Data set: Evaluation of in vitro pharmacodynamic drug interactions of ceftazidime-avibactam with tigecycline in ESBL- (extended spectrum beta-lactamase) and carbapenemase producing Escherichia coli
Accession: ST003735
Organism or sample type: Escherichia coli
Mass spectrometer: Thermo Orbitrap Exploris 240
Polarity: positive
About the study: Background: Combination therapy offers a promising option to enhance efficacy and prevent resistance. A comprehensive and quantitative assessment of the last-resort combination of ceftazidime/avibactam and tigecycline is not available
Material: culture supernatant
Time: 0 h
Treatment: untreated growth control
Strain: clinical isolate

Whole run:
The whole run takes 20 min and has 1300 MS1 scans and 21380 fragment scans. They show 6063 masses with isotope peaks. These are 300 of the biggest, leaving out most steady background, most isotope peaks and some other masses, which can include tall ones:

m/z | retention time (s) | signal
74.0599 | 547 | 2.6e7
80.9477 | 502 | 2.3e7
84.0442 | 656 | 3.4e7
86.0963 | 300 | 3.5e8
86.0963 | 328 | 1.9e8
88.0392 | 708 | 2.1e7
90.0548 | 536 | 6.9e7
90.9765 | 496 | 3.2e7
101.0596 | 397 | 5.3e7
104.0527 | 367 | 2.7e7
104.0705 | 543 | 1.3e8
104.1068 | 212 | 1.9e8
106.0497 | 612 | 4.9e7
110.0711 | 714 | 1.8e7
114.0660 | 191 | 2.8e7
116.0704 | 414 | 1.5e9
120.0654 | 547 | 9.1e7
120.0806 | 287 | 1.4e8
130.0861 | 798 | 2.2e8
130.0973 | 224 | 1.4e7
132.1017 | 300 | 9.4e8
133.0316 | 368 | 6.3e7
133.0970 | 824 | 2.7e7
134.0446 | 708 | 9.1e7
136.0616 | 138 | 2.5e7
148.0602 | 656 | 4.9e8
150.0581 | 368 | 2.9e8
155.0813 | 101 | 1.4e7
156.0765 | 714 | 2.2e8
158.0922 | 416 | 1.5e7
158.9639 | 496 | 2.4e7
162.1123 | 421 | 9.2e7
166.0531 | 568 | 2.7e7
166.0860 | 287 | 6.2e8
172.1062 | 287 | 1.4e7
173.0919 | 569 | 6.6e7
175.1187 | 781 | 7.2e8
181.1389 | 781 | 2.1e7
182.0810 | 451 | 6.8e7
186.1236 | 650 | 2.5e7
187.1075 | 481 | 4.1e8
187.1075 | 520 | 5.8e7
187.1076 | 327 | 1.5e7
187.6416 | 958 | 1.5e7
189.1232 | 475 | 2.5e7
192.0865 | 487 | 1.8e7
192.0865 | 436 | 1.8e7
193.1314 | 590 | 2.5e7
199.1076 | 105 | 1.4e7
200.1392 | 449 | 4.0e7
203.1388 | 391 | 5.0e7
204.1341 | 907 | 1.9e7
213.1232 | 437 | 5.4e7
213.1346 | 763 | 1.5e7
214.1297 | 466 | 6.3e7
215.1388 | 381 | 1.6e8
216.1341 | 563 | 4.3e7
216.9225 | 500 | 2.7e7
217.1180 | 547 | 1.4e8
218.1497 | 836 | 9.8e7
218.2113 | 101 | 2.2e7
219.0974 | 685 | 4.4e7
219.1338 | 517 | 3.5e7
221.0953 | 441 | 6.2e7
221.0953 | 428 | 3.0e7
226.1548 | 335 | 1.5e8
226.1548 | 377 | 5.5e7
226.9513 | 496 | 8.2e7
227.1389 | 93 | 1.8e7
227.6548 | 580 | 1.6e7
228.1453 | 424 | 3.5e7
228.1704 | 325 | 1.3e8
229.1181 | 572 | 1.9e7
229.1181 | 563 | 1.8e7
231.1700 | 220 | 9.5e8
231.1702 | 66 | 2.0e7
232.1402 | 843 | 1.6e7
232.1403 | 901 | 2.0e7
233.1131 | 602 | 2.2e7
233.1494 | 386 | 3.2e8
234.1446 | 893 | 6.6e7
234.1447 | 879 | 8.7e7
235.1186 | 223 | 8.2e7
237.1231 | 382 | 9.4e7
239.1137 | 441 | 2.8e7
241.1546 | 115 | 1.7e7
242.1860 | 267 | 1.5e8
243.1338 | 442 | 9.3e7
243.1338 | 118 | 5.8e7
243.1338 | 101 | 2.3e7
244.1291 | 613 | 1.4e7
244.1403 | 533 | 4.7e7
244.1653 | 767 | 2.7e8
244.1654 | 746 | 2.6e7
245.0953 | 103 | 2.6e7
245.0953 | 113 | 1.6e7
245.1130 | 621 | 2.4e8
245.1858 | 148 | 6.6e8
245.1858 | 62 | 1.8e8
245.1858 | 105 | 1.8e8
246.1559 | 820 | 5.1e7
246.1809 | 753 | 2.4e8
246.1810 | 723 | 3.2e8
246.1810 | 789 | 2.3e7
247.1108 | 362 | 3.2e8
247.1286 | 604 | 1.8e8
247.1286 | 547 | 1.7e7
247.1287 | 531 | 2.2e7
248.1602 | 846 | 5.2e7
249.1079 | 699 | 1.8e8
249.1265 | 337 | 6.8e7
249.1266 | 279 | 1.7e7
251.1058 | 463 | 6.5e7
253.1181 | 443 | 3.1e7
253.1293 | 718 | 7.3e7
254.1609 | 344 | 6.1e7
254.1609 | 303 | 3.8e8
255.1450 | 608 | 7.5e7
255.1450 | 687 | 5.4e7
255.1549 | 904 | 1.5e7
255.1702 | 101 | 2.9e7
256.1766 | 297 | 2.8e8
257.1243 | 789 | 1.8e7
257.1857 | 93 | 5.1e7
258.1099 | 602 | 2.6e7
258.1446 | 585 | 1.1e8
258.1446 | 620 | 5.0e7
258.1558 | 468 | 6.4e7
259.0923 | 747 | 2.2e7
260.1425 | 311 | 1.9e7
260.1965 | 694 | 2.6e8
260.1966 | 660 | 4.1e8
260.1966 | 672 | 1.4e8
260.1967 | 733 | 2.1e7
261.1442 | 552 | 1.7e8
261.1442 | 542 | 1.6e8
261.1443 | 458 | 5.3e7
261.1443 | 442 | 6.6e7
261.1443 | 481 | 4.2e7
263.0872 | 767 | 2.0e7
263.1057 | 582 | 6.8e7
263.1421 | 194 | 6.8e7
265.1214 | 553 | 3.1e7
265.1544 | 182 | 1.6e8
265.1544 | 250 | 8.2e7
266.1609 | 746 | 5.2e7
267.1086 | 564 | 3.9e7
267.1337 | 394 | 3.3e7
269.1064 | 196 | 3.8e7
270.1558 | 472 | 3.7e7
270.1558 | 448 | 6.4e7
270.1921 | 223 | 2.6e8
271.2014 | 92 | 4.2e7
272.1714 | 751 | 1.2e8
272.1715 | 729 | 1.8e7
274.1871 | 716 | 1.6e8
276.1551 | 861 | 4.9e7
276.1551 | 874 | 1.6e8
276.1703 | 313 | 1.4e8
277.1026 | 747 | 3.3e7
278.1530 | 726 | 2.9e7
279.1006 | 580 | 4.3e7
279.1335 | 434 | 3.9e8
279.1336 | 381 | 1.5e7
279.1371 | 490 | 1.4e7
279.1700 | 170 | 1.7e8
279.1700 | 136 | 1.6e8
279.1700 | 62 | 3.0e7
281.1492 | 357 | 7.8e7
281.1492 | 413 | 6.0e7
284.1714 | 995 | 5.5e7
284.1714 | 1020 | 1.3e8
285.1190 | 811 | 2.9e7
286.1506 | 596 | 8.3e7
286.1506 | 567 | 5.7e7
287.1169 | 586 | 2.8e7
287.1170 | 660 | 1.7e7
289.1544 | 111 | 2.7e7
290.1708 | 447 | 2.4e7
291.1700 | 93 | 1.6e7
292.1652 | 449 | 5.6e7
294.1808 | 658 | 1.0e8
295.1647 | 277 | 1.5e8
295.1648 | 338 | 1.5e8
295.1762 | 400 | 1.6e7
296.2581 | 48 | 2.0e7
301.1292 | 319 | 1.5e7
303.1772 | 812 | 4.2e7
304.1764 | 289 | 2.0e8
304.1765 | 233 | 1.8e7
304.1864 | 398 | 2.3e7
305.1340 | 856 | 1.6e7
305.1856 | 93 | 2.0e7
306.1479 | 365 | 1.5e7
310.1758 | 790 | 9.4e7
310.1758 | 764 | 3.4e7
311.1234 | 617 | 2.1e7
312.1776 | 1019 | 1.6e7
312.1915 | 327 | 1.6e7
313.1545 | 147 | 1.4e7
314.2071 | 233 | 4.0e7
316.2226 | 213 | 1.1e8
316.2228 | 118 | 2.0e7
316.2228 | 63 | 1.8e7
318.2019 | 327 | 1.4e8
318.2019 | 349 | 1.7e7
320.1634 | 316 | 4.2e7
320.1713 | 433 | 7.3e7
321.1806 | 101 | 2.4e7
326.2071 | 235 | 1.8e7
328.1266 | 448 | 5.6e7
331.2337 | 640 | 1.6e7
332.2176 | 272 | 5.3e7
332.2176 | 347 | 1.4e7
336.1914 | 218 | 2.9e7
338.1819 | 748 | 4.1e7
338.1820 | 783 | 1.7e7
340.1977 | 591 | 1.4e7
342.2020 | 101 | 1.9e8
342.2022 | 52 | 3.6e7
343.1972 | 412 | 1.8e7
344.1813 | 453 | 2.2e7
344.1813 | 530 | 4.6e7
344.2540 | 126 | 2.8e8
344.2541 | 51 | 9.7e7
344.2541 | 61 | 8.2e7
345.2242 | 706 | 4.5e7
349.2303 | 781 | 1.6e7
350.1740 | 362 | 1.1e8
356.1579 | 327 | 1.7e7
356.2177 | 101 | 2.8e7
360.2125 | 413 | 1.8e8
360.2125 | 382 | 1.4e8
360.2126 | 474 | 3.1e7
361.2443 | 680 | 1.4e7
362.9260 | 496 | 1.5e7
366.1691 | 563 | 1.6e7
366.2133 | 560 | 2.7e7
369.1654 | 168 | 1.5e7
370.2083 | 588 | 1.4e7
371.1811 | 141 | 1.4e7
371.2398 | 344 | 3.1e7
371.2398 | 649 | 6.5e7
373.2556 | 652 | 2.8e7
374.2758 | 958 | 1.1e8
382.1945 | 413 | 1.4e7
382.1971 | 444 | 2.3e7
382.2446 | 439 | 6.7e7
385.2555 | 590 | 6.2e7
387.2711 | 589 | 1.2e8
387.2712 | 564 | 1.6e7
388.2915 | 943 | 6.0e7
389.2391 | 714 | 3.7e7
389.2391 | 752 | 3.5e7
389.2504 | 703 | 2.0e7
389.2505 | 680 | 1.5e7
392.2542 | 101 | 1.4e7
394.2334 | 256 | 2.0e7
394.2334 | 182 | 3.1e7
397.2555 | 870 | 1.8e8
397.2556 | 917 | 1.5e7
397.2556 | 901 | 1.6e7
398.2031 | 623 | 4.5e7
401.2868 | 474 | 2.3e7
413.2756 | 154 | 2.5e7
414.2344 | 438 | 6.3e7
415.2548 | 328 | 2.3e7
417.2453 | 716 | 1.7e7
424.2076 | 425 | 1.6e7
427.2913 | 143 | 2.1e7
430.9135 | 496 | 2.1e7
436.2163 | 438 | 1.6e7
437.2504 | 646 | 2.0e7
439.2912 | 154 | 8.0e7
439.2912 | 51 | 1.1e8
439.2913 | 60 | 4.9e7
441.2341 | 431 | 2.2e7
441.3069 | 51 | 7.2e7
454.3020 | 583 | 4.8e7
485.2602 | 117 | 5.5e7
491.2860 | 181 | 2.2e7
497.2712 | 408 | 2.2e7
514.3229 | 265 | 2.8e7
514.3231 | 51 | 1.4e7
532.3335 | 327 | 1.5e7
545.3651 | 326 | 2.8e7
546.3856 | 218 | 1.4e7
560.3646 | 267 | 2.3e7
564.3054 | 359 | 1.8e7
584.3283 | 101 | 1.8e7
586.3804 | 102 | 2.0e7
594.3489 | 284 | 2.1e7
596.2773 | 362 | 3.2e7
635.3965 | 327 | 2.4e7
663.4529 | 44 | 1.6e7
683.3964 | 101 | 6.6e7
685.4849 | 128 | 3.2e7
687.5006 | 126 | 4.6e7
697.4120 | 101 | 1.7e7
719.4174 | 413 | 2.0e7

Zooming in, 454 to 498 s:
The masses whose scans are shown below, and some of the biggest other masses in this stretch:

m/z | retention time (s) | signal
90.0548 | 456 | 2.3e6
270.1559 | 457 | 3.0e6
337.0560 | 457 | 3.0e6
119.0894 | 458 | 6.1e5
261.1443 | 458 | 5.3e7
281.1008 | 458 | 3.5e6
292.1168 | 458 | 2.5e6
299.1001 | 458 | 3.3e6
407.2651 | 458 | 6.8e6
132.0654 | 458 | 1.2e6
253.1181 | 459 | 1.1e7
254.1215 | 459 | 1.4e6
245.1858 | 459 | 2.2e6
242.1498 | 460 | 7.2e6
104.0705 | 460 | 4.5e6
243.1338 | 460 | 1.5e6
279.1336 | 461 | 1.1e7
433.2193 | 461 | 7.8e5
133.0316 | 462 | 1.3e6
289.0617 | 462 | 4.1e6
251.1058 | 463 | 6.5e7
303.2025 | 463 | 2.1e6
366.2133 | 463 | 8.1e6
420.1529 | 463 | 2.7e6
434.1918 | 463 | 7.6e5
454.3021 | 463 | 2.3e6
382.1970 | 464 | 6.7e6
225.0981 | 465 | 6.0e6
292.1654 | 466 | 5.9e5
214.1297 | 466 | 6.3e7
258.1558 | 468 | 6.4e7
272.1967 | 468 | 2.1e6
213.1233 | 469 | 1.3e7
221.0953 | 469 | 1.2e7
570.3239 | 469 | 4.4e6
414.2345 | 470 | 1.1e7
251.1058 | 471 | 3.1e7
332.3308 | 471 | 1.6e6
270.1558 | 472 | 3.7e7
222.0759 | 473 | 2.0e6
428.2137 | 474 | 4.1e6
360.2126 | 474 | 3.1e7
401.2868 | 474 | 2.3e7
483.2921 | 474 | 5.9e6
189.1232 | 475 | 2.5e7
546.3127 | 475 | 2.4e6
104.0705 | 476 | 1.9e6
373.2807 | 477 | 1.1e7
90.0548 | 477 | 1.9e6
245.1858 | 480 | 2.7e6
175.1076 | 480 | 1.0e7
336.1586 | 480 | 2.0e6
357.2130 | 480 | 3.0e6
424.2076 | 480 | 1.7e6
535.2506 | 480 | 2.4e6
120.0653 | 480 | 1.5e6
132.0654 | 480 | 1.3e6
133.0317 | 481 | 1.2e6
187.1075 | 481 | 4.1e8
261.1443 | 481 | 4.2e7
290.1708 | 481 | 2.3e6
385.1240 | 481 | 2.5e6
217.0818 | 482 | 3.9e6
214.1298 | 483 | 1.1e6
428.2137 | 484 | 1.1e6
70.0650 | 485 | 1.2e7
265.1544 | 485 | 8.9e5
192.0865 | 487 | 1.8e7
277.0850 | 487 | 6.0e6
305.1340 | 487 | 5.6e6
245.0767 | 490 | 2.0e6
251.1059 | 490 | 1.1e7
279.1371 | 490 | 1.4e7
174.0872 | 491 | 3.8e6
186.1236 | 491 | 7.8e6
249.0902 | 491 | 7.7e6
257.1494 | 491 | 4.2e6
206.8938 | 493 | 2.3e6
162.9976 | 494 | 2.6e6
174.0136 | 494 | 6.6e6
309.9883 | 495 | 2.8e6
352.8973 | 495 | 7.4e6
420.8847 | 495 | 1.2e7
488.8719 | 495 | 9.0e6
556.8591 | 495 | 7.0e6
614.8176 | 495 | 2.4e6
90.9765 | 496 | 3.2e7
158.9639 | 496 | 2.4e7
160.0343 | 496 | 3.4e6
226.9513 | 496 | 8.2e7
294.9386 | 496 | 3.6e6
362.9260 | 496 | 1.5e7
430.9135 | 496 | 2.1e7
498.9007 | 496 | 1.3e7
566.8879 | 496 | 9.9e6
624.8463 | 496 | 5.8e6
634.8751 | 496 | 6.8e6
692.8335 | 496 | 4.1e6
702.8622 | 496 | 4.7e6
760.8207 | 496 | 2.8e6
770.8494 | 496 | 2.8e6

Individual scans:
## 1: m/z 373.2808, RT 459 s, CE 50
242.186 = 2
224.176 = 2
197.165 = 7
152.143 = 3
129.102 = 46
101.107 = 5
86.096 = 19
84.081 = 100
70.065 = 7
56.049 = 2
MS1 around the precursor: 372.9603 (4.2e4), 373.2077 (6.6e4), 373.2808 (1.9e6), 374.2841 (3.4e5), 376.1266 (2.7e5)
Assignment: Tentatively Leu-Lys-Leu, CC(C)CC(N)C(=O)NC(CCCCN)C(=O)NC(CC(C)C)C(=O)O or a related isomer (C18H36N4O4, [M+H]+). Confidence 0.53. Class: Polypeptides.
Fragment ions: m/z 70.065 C4H8N+; m/z 84.081 C5H10N+; m/z 86.096 C5H12N+; m/z 101.107 C5H13N2+; m/z 129.102 C6H13N2O+; m/z 197.165 C11H21N2O+

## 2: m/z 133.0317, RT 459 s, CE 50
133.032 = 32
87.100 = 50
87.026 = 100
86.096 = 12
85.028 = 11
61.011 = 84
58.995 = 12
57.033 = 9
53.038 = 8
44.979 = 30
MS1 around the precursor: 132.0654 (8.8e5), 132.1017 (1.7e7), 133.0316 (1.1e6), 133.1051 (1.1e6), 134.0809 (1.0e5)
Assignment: Neutral losses: CH2O2 to 87.026. By mass alone: 85.028 C4H5O2+, 57.033 C3H5O+, 53.038 C4H5+. No formula scored well. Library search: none. The spectrum may be mixed.

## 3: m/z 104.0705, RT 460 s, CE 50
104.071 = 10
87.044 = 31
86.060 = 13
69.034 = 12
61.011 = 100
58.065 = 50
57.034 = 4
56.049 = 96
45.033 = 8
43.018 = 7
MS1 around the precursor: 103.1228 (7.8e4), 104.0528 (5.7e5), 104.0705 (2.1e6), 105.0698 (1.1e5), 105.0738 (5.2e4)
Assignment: Ion C4H10NO2+, likely [M+H]+ of C4H9NO2; structure open. Confidence 0.86.
Candidates for C4H9NO2 [M+H]+, with the chance of each: (3-aminooxetan-3-yl)methanol, NC1(CO)COC1, p=0.11; something else, p=0.89
Fragment ions: m/z 43.018 C2H3O+; m/z 45.033 C2H5O+; m/z 56.049 C3H6N+; m/z 58.065 C3H8N+; m/z 69.034 C4H5O+; m/z 86.060 C4H8NO+; m/z 87.044 C4H7O2+; m/z 104.071 C4H10NO2+ (precursor)

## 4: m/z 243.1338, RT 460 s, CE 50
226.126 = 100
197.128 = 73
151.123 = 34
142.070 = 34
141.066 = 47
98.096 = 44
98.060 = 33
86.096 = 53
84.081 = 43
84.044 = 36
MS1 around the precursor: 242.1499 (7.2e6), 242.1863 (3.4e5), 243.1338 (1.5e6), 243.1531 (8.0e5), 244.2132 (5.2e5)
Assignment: Ion C11H19N2O4+, likely [M+H]+ of C11H18N2O4; structure open. Confidence 0.86. Class: Carboxylic acids and derivatives.
Fragment ions: m/z 84.044 C4H6NO+; m/z 84.081 C5H10N+; m/z 86.096 C5H12N+; m/z 98.060 C5H8NO+; m/z 98.096 C6H12N+; m/z 141.066 C6H9N2O2+; m/z 151.123 C9H15N2+; m/z 197.128 C10H17N2O2+

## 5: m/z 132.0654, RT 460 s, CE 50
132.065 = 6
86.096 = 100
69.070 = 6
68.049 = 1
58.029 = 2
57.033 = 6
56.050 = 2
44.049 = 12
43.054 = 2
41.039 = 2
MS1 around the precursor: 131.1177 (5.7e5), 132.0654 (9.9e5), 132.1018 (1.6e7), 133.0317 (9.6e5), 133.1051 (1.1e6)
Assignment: Ion formula C5H10NO3+; adduct and structure open. Some main peaks are unassigned, so the spectrum may be mixed. The spectrum may be mixed.

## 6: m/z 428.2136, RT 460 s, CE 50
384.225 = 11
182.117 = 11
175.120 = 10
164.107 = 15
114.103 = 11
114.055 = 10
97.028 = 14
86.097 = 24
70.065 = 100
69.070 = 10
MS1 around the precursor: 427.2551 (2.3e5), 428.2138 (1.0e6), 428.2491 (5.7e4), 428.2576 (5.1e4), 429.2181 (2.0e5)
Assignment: Neutral losses: CO2 to 384.225. By mass alone: 164.107 C10H14NO+, 114.055 C5H8NO2+, 97.028 C5H5O2+, 86.097 C5H12N+, 70.065 C4H8N+, 69.070 C5H9+. Often a marker: 86.097 (leucine or isoleucine immonium), 70.065 (proline immonium); isomers are possible. No formula scored well. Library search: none.

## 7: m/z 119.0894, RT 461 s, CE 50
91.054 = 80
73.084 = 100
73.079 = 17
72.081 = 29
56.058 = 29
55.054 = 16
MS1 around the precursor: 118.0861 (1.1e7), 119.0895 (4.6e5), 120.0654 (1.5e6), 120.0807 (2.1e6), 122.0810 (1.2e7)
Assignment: Neutral losses: CH2O2 to 73.084. No formula scored well. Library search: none.

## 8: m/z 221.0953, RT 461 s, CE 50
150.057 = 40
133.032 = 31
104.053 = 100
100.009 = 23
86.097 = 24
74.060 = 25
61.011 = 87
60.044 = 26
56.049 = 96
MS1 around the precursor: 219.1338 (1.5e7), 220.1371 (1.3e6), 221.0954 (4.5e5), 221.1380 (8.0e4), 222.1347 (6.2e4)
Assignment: [M+H]+ of C8H16N2O3S; probably Alanyl-methionine, CSCCC(NC(=O)C(C)N)C(=O)O or a near isomer. Confidence 0.73. Class: Carboxylic acids and derivatives.
Fragment ions: m/z 56.049 C3H6N+; m/z 60.044 C2H6NO+; m/z 61.011 C2H5S+; m/z 74.060 C3H8NO+; m/z 86.097 C5H12N+; m/z 104.053 C4H10NS+; m/z 133.032 C5H9O2S+; m/z 150.057 C5H12NO2S+

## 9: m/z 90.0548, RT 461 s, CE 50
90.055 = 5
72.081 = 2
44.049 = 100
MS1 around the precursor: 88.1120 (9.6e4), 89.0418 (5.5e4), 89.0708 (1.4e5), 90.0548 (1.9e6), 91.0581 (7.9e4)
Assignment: Tentatively Alanine, CC(N)C(=O)O (C3H7NO2, [M+H]+). Confidence 0.51. Class: Carboxylic acids and derivatives.
Candidates for C3H7NO2 [M+H]+, with the chance of each: Alanine, CC(N)C(=O)O, p=0.51; Sarcosine, CNCC(=O)O, p=0.13; something else, p=0.36
Fragment ions: m/z 44.049 C2H6N+; m/z 90.055 C3H8NO2+ (precursor)

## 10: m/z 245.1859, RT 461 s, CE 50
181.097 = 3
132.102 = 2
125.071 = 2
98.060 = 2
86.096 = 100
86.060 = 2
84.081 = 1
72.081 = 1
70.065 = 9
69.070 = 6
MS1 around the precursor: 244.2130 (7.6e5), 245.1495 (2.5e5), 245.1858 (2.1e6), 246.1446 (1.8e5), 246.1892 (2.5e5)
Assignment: Tentatively H-Leu-Ile-OH, CCC(C)C(NC(=O)C(N)CC(C)C)C(=O)O or a related isomer (C12H24N2O3, [M+H]+). Confidence 0.57.
Fragment ions: m/z 69.070 C5H9+; m/z 70.065 C4H8N+; m/z 86.096 C5H12N+

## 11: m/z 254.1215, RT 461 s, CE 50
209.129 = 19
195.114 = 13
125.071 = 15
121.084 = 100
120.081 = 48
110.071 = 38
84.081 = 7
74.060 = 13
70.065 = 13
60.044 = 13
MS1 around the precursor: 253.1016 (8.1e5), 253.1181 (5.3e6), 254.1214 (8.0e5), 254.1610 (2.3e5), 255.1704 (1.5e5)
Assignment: Ion formula C12H17N2O4+; adduct and structure open. The selected precursor is its M+1 isotope peak.

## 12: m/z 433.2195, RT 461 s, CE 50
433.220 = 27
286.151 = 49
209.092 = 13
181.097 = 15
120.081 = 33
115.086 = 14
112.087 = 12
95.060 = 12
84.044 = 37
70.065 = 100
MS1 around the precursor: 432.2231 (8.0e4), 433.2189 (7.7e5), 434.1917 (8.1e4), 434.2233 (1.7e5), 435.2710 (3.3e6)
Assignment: Ion C20H29N6O5+, likely [M+H]+ of C20H28N6O5; structure open. Confidence 0.87.
Candidates for C20H28N6O5 [M+H]+, with the chance of each: N=C(N)NCCCC(NC(=O)C1CCC(=O)N1)C(=O)NC(Cc1ccccc1)C(=O)O (in silico), p=0.13; something else, p=0.87
Fragment ions: m/z 70.065 C4H8N+; m/z 84.044 C4H6NO+; m/z 95.060 C5H7N2+; m/z 112.087 C5H10N3+; m/z 115.086 C5H11N2O+; m/z 120.081 C8H10N+; m/z 181.097 C9H13N2O2+; m/z 209.092 C10H13N2O3+; m/z 286.151 C11H20N5O4+; m/z 433.220 C20H29N6O5+ (precursor)

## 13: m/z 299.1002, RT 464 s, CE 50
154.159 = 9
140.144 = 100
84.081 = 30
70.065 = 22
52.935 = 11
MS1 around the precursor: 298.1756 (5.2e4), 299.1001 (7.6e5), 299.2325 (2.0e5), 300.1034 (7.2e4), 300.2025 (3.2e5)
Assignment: Tentatively Isoleucylglutamate, CCC(C)C(N)C(=O)NC(CCC(=O)O)C(=O)O or a related isomer (C11H20N2O5, [M+K]+). Confidence 0.58. Class: Carboxylic acids and derivatives. Another ion of the same compound would help confirm this.
Fragment ions: m/z 70.065 C4H8N+; m/z 84.081 C5H10N+; m/z 140.144 C9H18N+

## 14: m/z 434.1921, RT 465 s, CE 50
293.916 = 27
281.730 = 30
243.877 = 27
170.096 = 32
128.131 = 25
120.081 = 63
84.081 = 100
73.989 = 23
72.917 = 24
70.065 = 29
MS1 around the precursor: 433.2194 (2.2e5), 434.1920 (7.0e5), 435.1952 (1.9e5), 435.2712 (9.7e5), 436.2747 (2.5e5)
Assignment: By mass alone: 170.096 C12H12N+, 120.081 C8H10N+, 84.081 C5H10N+, 70.065 C4H8N+. Often a marker: 120.081 (phenylalanine immonium), 84.081 (lysine or pipecolate immonium), 70.065 (proline immonium); isomers are possible. Candidate ion formulas, none certain: C21H28N3O7+ 0.25. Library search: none.

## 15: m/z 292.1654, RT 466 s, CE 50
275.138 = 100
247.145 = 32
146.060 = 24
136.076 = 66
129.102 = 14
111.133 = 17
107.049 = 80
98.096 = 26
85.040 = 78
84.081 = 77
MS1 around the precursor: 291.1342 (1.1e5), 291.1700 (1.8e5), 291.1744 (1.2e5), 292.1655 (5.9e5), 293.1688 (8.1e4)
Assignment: Ion C15H22N3O3+, likely [M+H]+ of C15H21N3O3; structure open. Confidence 0.94. Class: Carboxylic acids and derivatives.
Fragment ions: m/z 84.081 C5H10N+; m/z 85.040 C3H5N2O+; m/z 98.096 C6H12N+; m/z 107.049 C7H7O+; m/z 129.102 C6H13N2O+; m/z 136.076 C8H10NO+; m/z 146.060 C9H8NO+; m/z 247.145 C14H19N2O2+; m/z 275.138 C15H19N2O3+

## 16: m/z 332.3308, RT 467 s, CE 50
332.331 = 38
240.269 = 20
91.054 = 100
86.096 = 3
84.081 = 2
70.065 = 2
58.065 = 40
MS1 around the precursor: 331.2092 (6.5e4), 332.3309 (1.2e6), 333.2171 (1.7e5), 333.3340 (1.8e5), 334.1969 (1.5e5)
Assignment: Ion formula C23H42N+; adduct and structure open. Confidence 1.00.
Fragment ions: m/z 58.065 C3H8N+; m/z 91.054 C7H7+; m/z 240.269 C16H34N+; m/z 332.331 C23H42N+ (precursor)

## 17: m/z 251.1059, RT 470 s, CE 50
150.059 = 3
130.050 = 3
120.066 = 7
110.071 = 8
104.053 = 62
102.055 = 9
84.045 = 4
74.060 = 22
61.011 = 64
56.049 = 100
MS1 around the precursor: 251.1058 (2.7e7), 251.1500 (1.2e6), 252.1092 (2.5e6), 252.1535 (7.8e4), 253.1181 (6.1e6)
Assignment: [M+H]+ of C9H18N2O4S; probably Thr-Met, CSCCC(NC(=O)C(N)C(C)O)C(=O)O or a near isomer. Confidence 0.72. Class: Carboxylic acids and derivatives.
Fragment ions: m/z 56.049 C3H6N+; m/z 61.011 C2H5S+; m/z 74.060 C3H8NO+; m/z 102.055 C4H8NO2+; m/z 104.053 C4H10NS+; m/z 120.066 C4H10NO3+

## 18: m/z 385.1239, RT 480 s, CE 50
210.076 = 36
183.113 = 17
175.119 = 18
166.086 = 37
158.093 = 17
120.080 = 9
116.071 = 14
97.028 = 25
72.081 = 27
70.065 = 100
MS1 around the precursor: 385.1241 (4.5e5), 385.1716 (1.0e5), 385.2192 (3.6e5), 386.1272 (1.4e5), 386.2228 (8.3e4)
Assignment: By mass alone: 166.086 C9H12NO2+, 158.093 C6H12N3O2+, 120.080 C8H10N+, 116.071 C5H10NO2+, 97.028 C5H5O2+, 72.081 C4H10N+, 70.065 C4H8N+. Often a marker: 70.065 (proline immonium); isomers are possible. No formula scored well. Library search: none. The spectrum may be mixed.

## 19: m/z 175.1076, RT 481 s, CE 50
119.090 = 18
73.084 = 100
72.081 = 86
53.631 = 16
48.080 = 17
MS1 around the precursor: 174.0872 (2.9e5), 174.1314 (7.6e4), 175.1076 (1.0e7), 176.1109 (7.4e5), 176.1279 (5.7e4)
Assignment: Ion C7H15N2O3+, likely [M+H]+ of C7H14N2O3; structure open. Some main peaks are unassigned, so the spectrum may be mixed.

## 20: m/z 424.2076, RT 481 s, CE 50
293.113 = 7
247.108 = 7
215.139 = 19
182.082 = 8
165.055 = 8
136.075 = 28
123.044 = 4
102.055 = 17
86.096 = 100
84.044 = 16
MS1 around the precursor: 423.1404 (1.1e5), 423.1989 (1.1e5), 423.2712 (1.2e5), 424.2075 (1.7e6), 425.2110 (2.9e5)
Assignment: Tentatively Ile-Glu-Tyr, CCC(C)C(N)C(=O)NC(CCC(=O)O)C(=O)NC(Cc1ccc(O)cc1)C(=O)O or a related isomer (C20H29N3O7, [M+H]+). Confidence 0.53. Class: Polypeptides.
Candidates for C20H29N3O7 [M+H]+, with the chance of each: Ile-Glu-Tyr, CCC(C)C(N)C(=O)NC(CCC(=O)O)C(=O)NC(Cc1ccc(O)cc1)C(=O)O, p=0.33; Leu-Glu-Tyr, CC(C)CC(N)C(=O)NC(CCC(=O)O)C(=O)NC(Cc1ccc(O)cc1)C(=O)O, p=0.05; something else, p=0.62
Fragment ions: m/z 84.044 C4H6NO+; m/z 86.096 C5H12N+; m/z 102.055 C4H8NO2+; m/z 136.075 C8H10NO+; m/z 165.055 C9H9O3+; m/z 182.082 C9H12NO3+; m/z 215.139 C10H19N2O3+; m/z 247.108 C13H15N2O3+; m/z 293.113 C14H17N2O5+

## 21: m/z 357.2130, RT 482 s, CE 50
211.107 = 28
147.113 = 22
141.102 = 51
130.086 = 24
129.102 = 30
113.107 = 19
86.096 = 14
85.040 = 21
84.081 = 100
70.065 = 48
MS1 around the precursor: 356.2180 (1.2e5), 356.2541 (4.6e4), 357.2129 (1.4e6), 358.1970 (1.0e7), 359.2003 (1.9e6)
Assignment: Ion C16H29N4O5+, likely [M+H]+ of C16H28N4O5; structure open. Confidence 0.73.
Candidates for C16H28N4O5 [M+H]+, with the chance of each: PyroGlu-Val-Lys, CC(C)C(NC(=O)C1CCC(=O)N1)C(=O)NC(CCCCN)C(=O)O, p=0.26; something else, p=0.74
Fragment ions: m/z 70.065 C4H8N+; m/z 84.081 C5H10N+; m/z 85.040 C3H5N2O+; m/z 86.096 C5H12N+; m/z 113.107 C6H13N2+; m/z 129.102 C6H13N2O+; m/z 130.086 C6H12NO2+; m/z 141.102 C7H13N2O+; m/z 147.113 C6H15N2O2+; m/z 211.107 C10H15N2O3+

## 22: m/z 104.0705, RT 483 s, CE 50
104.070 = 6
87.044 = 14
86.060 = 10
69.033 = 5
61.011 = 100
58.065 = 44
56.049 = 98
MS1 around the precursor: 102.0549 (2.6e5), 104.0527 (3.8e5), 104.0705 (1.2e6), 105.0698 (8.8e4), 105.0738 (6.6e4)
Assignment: Ion C4H10NO2+, likely [M+H]+ of C4H9NO2; structure open. Confidence 0.86.
Candidates for C4H9NO2 [M+H]+, with the chance of each: (3-aminooxetan-3-yl)methanol, NC1(CO)COC1, p=0.11; something else, p=0.89
Fragment ions: m/z 56.049 C3H6N+; m/z 58.065 C3H8N+; m/z 69.033 C4H5O+; m/z 86.060 C4H8NO+; m/z 87.044 C4H7O2+; m/z 104.070 C4H10NO2+ (precursor)

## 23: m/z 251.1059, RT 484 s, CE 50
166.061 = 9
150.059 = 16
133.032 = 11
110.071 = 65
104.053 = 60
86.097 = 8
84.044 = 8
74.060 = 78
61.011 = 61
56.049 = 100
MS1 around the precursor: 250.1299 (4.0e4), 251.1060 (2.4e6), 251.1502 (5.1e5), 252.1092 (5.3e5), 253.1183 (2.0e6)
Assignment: [M+H]+ of C9H18N2O4S; probably Thr-Met, CSCCC(NC(=O)C(N)C(C)O)C(=O)O or a near isomer. Confidence 0.75. Class: Carboxylic acids and derivatives.
Fragment ions: m/z 56.049 C3H6N+; m/z 61.011 C2H5S+; m/z 74.060 C3H8NO+; m/z 84.044 C4H6NO+; m/z 86.097 C5H12N+; m/z 104.053 C4H10NS+; m/z 133.032 C5H9O2S+; m/z 150.059 C5H12NO2S+

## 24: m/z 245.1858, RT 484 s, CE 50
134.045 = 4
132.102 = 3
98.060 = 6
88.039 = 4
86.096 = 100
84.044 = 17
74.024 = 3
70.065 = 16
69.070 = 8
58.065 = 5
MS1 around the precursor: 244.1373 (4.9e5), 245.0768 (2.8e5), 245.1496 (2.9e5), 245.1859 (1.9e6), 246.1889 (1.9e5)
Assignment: Tentatively H-Leu-Ile-OH, CCC(C)C(NC(=O)C(N)CC(C)C)C(=O)O or a related isomer (C12H24N2O3, [M+H]+). Confidence 0.56. Class: Carboxylic acids and derivatives.
Fragment ions: m/z 58.065 C3H8N+; m/z 69.070 C5H9+; m/z 70.065 C4H8N+; m/z 84.044 C4H6NO+; m/z 86.096 C5H12N+; m/z 98.060 C5H8NO+

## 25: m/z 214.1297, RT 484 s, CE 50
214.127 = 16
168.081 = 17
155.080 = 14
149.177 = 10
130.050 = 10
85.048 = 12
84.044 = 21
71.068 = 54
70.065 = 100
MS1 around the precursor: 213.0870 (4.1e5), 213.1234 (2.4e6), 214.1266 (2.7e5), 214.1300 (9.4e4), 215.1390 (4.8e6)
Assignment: Tentative composition C8H16N5O2+. Confidence 0.57. The spectrum may be mixed.
Candidates for C8H15N5O2 [M+H]+, with the chance of each: 2-[3-[(2S)-3,6-dioxopiperazin-2-yl]propyl]guanidine, NC(N)=NCCCC1NC(=O)CNC1=O, p=0.13; something else, p=0.87
Fragment ions: m/z 70.065 C4H8N+; m/z 84.044 C4H6NO+; m/z 155.080 C5H9N5O+•; m/z 214.127 C8H16N5O2+ (precursor)

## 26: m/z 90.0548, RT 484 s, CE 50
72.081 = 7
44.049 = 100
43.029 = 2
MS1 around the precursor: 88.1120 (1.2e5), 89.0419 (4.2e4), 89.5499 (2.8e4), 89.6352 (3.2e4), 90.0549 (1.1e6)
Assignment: Ion C3H8NO2+, likely [M+H]+ of C3H7NO2; structure open. Confidence 0.83.
Candidates for C3H7NO2 [M+H]+, with the chance of each: Alanine, CC(N)C(=O)O, p=0.34; beta-Alanine, NCCC(=O)O, p=0.03; something else, p=0.63
Fragment ions: m/z 44.049 C2H6N+

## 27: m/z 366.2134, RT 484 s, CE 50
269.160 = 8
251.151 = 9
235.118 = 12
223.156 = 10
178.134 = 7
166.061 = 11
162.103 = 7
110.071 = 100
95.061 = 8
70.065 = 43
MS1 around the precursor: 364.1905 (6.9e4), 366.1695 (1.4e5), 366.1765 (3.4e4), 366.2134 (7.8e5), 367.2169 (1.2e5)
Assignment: Ion C17H28N5O4+, likely [M+H]+ of C17H27N5O4; structure open. Confidence 1.00. Class: Carboxylic acids and derivatives.
Candidates for C17H27N5O4 [M+H]+, with the chance of each: CC(C)CC(NC(=O)C(Cc1cnc[nH]1)NC(=O)C1CCCN1)C(=O)O, p=0.29; CCC(C)C(NC(=O)C(Cc1cnc[nH]1)NC(=O)C1CCCN1)C(=O)O, p=0.14; something else, p=0.57
Fragment ions: m/z 70.065 C4H8N+; m/z 95.061 C5H7N2+; m/z 110.071 C5H8N3+; m/z 162.103 C9H12N3+; m/z 166.061 C7H8N3O2+; m/z 178.134 C10H16N3+; m/z 223.156 C11H19N4O+; m/z 235.118 C11H15N4O2+; m/z 269.160 C12H21N4O3+

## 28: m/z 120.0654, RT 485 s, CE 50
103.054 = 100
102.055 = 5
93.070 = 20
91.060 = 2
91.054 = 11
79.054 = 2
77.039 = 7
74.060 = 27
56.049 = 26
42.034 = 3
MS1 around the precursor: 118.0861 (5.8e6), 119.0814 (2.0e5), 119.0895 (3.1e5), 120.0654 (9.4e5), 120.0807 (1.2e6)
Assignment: Ion formula C4H10NO3+; adduct and structure open. The spectrum may be mixed.

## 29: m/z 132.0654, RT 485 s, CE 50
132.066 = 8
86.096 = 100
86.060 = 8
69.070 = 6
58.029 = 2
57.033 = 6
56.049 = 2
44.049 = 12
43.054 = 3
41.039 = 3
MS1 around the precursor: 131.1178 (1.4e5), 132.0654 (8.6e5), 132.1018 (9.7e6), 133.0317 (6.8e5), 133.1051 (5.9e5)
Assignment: Ion formula C5H10NO3+; adduct and structure open. Some main peaks are unassigned, so the spectrum may be mixed. The spectrum may be mixed.

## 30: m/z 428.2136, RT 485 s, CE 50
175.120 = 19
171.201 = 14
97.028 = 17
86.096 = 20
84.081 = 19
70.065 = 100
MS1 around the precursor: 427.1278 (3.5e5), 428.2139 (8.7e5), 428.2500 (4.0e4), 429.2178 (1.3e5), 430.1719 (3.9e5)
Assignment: By mass alone: 97.028 C5H5O2+, 86.096 C5H12N+, 84.081 C5H10N+, 70.065 C4H8N+. Often a marker: 86.096 (leucine or isoleucine immonium), 84.081 (lysine or pipecolate immonium), 70.065 (proline immonium); isomers are possible. No formula scored well. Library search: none.

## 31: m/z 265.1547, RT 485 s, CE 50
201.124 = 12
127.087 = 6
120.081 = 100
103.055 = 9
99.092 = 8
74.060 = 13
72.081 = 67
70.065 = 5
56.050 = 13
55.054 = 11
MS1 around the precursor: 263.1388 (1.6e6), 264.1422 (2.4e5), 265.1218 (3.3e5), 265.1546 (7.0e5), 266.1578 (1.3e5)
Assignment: [M+H]+ of C14H20N2O3; probably Phenylalanylvaline, CC(C)C(NC(=O)C(N)Cc1ccccc1)C(=O)O or a near isomer. Confidence 0.75. Class: Carboxylic acids and derivatives.
Fragment ions: m/z 55.054 C4H7+; m/z 56.050 C3H6N+; m/z 70.065 C4H8N+; m/z 72.081 C4H10N+; m/z 74.060 C3H8NO+; m/z 99.092 C5H11N2+; m/z 103.055 C8H7+; m/z 120.081 C8H10N+; m/z 127.087 C6H11N2O+; m/z 201.124 C9H17N2O3+

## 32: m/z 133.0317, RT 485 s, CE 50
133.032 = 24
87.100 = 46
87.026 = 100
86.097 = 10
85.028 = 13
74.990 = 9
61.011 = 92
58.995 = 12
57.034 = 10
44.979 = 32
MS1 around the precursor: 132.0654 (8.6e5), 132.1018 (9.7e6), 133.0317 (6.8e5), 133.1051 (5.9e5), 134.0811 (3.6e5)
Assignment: Ion C5H9O2S+, likely [M+H]+ of C5H8O2S; structure open. Confidence 0.73.
Candidates for C5H8O2S [M+H]+, with the chance of each: 3-methylsulfanyloxolan-2-one, CSC1CCOC1=O, p=0.19; something else, p=0.81
Fragment ions: m/z 44.979 CHS+; m/z 57.034 C3H5O+; m/z 58.995 C2H3S+; m/z 61.011 C2H5S+; m/z 74.990 C2H3OS+; m/z 85.028 C4H5O2+; m/z 87.026 C4H7S+; m/z 133.032 C5H9O2S+ (precursor)

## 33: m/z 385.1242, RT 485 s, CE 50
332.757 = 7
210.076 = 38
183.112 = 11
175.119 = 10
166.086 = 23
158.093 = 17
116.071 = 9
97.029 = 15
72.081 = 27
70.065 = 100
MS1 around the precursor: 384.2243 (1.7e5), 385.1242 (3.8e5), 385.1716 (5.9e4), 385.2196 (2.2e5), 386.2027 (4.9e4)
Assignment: Candidate ion formulas, none certain: C16H21N2O9+ 0.61. The first would be C16H20N2O9 as [M+H]+. Assuming C16H21N2O9+: peaks explained: 210.076 C10H12NO4+, 183.112 C9H15N2O2+, 166.086 C9H12NO2+, 116.071 C5H10NO2+, 97.029 C5H5O2+, 72.081 C4H10N+, 70.065 C4H8N+. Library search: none.

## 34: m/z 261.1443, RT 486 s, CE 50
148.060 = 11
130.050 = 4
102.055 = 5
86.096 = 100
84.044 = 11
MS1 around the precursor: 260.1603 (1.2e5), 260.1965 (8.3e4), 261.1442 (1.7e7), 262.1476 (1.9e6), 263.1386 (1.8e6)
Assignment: [M+H]+ of C11H20N2O5; probably Leu-Glu, CC(C)CC(N)C(=O)NC(CCC(=O)O)C(=O)O or a near isomer. Confidence 0.88. Class: Carboxylic acids and derivatives.
Fragment ions: m/z 84.044 C4H6NO+; m/z 86.096 C5H12N+; m/z 102.055 C4H8NO2+; m/z 130.050 C5H8NO3+; m/z 148.060 C5H10NO4+

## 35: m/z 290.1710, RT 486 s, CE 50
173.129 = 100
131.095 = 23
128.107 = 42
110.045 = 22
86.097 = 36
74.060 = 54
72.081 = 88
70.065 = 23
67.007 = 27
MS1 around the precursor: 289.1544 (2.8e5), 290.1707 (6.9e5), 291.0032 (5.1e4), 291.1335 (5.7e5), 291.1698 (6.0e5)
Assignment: Tentatively Thr-Val-Ala, CC(NC(=O)C(NC(=O)C(N)C(C)O)C(C)C)C(=O)O or a related isomer (C12H23N3O5, [M+H]+). Confidence 0.57.
Fragment ions: m/z 70.065 C4H8N+; m/z 72.081 C4H10N+; m/z 74.060 C3H8NO+; m/z 86.097 C5H12N+; m/z 110.045 C2H8NO4+; m/z 128.107 C7H14NO+; m/z 173.129 C8H17N2O2+

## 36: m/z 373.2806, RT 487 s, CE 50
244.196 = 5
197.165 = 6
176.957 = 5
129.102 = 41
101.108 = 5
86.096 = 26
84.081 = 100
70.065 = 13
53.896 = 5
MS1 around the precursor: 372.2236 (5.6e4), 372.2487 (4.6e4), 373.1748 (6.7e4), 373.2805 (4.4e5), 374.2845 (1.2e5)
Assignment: Tentatively Leu-Lys-Leu, CC(C)CC(N)C(=O)NC(CCCCN)C(=O)NC(CC(C)C)C(=O)O or a related isomer (C18H36N4O4, [M+H]+). Confidence 0.52. Class: Polypeptides.
Fragment ions: m/z 70.065 C4H8N+; m/z 84.081 C5H10N+; m/z 86.096 C5H12N+; m/z 101.108 C5H13N2+; m/z 129.102 C6H13N2O+; m/z 197.165 C11H21N2O+

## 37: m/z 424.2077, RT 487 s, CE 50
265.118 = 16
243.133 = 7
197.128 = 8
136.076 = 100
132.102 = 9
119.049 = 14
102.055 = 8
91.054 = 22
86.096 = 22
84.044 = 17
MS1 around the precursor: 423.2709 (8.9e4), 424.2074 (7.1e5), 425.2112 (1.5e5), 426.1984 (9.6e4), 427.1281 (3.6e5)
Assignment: Tentatively Tyr-Ile-Glu, CCC(C)C(NC(=O)C(N)Cc1ccc(O)cc1)C(=O)NC(CCC(=O)O)C(=O)O or a related isomer (C20H29N3O7, [M+H]+). Confidence 0.52. Class: Polypeptides.
Fragment ions: m/z 84.044 C4H6NO+; m/z 86.096 C5H12N+; m/z 91.054 C7H7+; m/z 102.055 C4H8NO2+; m/z 119.049 C8H7O+; m/z 132.102 C6H14NO2+; m/z 136.076 C8H10NO+; m/z 197.128 C10H17N2O2+; m/z 243.133 C11H19N2O4+; m/z 265.118 C13H17N2O4+

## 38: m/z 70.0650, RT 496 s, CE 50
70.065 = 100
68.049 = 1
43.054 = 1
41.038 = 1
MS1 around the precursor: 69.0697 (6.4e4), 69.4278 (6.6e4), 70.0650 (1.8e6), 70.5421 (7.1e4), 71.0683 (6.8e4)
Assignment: Ion formula C4H8N+; adduct and structure open. Confidence 0.99.
Fragment ions: m/z 41.038 C3H5+; m/z 43.054 C3H7+; m/z 70.065 C4H8N+ (precursor)

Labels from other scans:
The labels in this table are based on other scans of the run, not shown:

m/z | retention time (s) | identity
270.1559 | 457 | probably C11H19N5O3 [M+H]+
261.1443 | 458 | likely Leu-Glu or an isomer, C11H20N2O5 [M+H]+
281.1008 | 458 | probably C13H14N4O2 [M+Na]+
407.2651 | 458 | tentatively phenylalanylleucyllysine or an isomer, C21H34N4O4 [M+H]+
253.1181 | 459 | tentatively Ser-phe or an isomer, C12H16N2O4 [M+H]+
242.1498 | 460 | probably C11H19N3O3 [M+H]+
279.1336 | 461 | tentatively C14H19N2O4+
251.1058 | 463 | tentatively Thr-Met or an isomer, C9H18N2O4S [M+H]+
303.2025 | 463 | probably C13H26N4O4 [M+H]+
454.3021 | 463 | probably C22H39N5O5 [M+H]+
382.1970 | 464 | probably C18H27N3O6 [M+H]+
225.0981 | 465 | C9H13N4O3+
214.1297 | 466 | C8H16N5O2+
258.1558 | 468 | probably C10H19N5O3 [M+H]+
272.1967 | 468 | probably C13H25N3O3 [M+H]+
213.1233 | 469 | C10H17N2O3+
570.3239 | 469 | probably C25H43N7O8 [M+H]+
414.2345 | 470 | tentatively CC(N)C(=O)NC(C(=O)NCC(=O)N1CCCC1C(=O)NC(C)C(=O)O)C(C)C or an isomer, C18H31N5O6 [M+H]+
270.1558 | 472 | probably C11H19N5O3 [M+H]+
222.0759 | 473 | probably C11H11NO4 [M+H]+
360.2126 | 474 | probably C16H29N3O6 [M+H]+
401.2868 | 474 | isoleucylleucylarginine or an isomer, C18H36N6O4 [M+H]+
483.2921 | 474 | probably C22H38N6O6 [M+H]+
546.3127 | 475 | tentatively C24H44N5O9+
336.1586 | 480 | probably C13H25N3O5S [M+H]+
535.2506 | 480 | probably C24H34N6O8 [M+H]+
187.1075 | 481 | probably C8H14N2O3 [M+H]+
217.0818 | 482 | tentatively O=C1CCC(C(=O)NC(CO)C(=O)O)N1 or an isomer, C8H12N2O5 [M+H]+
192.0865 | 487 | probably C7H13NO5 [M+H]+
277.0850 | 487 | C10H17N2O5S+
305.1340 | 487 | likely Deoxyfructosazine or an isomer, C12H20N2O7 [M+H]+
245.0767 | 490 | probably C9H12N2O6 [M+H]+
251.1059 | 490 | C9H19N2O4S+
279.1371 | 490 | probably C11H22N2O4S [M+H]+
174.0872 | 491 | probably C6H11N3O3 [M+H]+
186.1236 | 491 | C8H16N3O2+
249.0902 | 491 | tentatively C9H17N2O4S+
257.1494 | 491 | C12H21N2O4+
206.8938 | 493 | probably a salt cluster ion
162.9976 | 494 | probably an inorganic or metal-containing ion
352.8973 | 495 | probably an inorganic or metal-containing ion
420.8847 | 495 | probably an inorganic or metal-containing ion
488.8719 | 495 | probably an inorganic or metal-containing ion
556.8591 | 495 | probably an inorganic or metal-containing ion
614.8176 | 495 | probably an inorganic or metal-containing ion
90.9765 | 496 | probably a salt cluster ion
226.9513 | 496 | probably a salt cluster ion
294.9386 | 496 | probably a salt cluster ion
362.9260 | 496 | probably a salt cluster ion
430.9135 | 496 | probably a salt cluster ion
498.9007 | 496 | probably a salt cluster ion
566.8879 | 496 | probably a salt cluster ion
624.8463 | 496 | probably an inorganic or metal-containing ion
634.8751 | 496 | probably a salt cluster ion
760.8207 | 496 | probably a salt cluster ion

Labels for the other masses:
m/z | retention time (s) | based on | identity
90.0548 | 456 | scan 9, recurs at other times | tentatively Alanine, C3H7NO2 [M+H]+ (perhaps background, or a peak's tail)
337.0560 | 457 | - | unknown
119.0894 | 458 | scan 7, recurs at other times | unknown (perhaps background, or a peak's tail)
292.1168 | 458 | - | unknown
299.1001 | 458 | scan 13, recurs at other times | tentatively Isoleucylglutamate or an isomer, C11H20N2O5 [M+K]+ (perhaps background, or a peak's tail)
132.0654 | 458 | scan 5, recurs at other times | probably C5H10NO3+ (the spectrum may be mixed) (perhaps background, or a peak's tail)
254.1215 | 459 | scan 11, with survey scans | probably an isotope peak of 253.1181
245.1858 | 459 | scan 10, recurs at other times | tentatively H-Leu-Ile-OH or an isomer, C12H24N2O3 [M+H]+ (perhaps background, or a peak's tail)
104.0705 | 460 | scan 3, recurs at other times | probably C4H9NO2 [M+H]+ (perhaps background, or a peak's tail)
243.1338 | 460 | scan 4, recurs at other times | probably C11H18N2O4 [M+H]+ (perhaps background, or a peak's tail)
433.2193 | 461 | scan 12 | probably C20H28N6O5 [M+H]+
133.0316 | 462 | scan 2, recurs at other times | unknown (perhaps background, or a peak's tail)
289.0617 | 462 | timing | probably [M+K]+ of the molecule that gives 251.1058 (tentatively Thr-Met or an isomer)
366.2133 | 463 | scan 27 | probably C17H27N5O4 [M+H]+
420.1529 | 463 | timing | probably [M+K]+ of the molecule that gives 382.1970 (C18H27N3O6)
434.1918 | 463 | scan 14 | unknown
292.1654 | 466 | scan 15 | probably C15H21N3O3 [M+H]+
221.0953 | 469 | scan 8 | likely Alanyl-methionine or an isomer, C8H16N2O3S [M+H]+
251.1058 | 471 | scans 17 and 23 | likely Thr-Met or an isomer, C9H18N2O4S [M+H]+
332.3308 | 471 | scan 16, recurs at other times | C23H42N+ (perhaps background, or a peak's tail)
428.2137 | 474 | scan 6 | unknown
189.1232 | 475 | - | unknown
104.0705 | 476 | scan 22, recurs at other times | probably C4H9NO2 [M+H]+ (perhaps background, or a peak's tail)
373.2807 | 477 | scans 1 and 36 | tentatively Leu-Lys-Leu or an isomer, C18H36N4O4 [M+H]+
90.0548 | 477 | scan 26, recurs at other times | probably C3H7NO2 [M+H]+ (perhaps background, or a peak's tail)
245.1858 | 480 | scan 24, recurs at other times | tentatively H-Leu-Ile-OH or an isomer, C12H24N2O3 [M+H]+ (perhaps background, or a peak's tail)
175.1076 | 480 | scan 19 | probably C7H14N2O3 [M+H]+ (the spectrum may be mixed)
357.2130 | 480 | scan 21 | probably C16H28N4O5 [M+H]+
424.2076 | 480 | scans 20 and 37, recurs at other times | tentatively Ile-Glu-Tyr or an isomer, C20H29N3O7 [M+H]+ (perhaps background, or a peak's tail)
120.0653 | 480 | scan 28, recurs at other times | probably C4H10NO3+ (the spectrum may be mixed) (perhaps background, or a peak's tail)
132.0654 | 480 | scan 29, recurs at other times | probably C5H10NO3+ (the spectrum may be mixed) (perhaps background, or a peak's tail)
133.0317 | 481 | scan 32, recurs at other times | probably C5H8O2S [M+H]+ (perhaps background, or a peak's tail)
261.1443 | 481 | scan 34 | likely Leu-Glu or an isomer, C11H20N2O5 [M+H]+
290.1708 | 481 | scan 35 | tentatively Thr-Val-Ala or an isomer, C12H23N3O5 [M+H]+
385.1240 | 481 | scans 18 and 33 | unknown
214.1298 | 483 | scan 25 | tentatively C8H16N5O2+ (the spectrum may be mixed)
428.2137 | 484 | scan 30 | unknown
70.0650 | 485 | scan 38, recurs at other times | C4H8N+ (perhaps background, or a peak's tail)
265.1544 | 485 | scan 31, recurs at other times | likely Phenylalanylvaline or an isomer, C14H20N2O3 [M+H]+ (perhaps background, or a peak's tail)
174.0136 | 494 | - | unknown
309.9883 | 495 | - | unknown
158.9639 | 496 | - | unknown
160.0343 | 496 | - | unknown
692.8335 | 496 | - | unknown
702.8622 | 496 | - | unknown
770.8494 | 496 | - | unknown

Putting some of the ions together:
- At 463 s, 2 masses probably come from one molecule, tentatively Thr-Met or an isomer (C9H18N2O4S): 251.1058 [M+H]+ and 289.0617 [M+K]+.
- At 464 s, 2 masses probably come from one molecule, C18H27N3O6: 382.1970 [M+H]+ and 420.1529 [M+K]+.